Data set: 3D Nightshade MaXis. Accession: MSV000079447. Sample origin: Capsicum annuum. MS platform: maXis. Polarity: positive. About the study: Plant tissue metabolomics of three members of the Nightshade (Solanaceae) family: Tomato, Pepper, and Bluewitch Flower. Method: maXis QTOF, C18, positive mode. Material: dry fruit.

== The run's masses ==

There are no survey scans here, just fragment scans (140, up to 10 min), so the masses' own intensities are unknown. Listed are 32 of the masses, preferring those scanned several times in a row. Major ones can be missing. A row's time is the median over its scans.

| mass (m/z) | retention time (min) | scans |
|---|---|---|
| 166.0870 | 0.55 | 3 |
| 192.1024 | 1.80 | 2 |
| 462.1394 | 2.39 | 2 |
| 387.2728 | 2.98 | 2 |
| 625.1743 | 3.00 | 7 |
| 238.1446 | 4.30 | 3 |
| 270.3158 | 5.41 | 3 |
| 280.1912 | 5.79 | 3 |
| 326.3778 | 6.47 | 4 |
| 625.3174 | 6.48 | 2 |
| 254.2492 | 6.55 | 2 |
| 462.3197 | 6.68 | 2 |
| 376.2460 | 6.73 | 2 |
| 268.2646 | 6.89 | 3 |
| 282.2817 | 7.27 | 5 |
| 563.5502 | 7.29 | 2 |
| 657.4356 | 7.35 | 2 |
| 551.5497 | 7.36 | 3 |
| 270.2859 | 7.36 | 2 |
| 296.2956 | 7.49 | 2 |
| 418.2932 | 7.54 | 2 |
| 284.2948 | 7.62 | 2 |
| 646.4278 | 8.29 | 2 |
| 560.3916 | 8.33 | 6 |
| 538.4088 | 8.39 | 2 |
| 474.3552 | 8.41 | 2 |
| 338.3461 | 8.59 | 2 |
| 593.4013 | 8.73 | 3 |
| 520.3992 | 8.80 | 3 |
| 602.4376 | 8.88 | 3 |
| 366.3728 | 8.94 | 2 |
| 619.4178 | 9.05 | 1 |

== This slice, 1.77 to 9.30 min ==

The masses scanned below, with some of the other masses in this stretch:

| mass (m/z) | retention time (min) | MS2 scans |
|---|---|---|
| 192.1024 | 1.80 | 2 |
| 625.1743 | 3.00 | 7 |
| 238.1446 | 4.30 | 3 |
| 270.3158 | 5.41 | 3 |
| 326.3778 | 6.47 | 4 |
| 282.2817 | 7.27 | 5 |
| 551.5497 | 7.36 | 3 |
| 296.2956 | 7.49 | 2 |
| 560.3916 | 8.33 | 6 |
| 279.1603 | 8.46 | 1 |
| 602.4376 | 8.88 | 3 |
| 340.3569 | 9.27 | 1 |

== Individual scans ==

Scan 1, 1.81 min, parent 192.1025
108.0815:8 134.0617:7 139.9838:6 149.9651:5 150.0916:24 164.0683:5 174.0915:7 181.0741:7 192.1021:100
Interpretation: The ion is C11H14NO2+. This scan alone may not settle the call.
Peak formulas, by exact mass:
  192.1021 = C11H14NO2+ precursor
  174.0915 = C11H12NO+
  150.0916 = C9H12NO+
  108.0815 = C7H10N+

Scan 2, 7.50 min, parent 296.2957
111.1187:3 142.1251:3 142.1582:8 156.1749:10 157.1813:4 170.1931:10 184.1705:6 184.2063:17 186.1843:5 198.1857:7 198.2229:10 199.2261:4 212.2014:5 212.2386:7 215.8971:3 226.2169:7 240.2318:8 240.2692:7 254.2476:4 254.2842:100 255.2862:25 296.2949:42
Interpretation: C19H38NO+; most likely C19H37NO as [M+H]+. No structure assigned.
Ranked candidates for C19H37NO [M+H]+:
  CCCCCCCCC=CCCCCCCCNC(C)=O (in silico) (0.19)
  none of these (0.81)
Peak formulas, by exact mass:
  296.2949 = C19H38NO+ precursor
  254.2842 = C17H36N+
  254.2476 = C16H32NO+
  240.2692 = C16H34N+
  240.2318 = C15H30NO+
  226.2169 = C14H28NO+
  212.2386 = C14H30N+
  212.2014 = C13H26NO+
  198.2229 = C13H28N+
  198.1857 = C12H24NO+
  186.1843 = C11H24NO+
  184.2063 = C12H26N+
  184.1705 = C11H22NO+
  156.1749 = C10H22N+
  142.1582 = C9H20N+

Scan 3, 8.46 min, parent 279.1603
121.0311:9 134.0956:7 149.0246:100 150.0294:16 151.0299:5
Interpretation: Ranked ion formulas (unconfirmed): C17H19N4+, score 0.48. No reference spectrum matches.

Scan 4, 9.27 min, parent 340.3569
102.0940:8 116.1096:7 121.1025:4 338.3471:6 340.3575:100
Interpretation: Best ion formula, uncertain: C22H46NO+. The call may need more than this one scan.

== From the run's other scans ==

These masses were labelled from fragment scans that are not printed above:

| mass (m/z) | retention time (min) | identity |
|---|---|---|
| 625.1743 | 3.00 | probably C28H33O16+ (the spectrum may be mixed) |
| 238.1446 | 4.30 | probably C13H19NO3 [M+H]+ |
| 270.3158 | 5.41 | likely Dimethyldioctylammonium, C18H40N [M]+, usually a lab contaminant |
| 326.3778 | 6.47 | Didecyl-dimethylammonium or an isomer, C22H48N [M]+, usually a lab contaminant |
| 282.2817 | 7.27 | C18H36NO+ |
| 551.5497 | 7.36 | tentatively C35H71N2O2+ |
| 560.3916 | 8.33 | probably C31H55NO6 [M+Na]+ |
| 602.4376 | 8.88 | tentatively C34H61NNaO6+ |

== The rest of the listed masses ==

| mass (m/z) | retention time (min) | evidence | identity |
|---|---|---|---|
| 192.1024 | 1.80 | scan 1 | probably C11H14NO2+ |
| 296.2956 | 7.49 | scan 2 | probably C19H37NO [M+H]+ |
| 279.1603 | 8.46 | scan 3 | not assigned |
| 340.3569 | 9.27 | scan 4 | tentatively C22H46NO+ |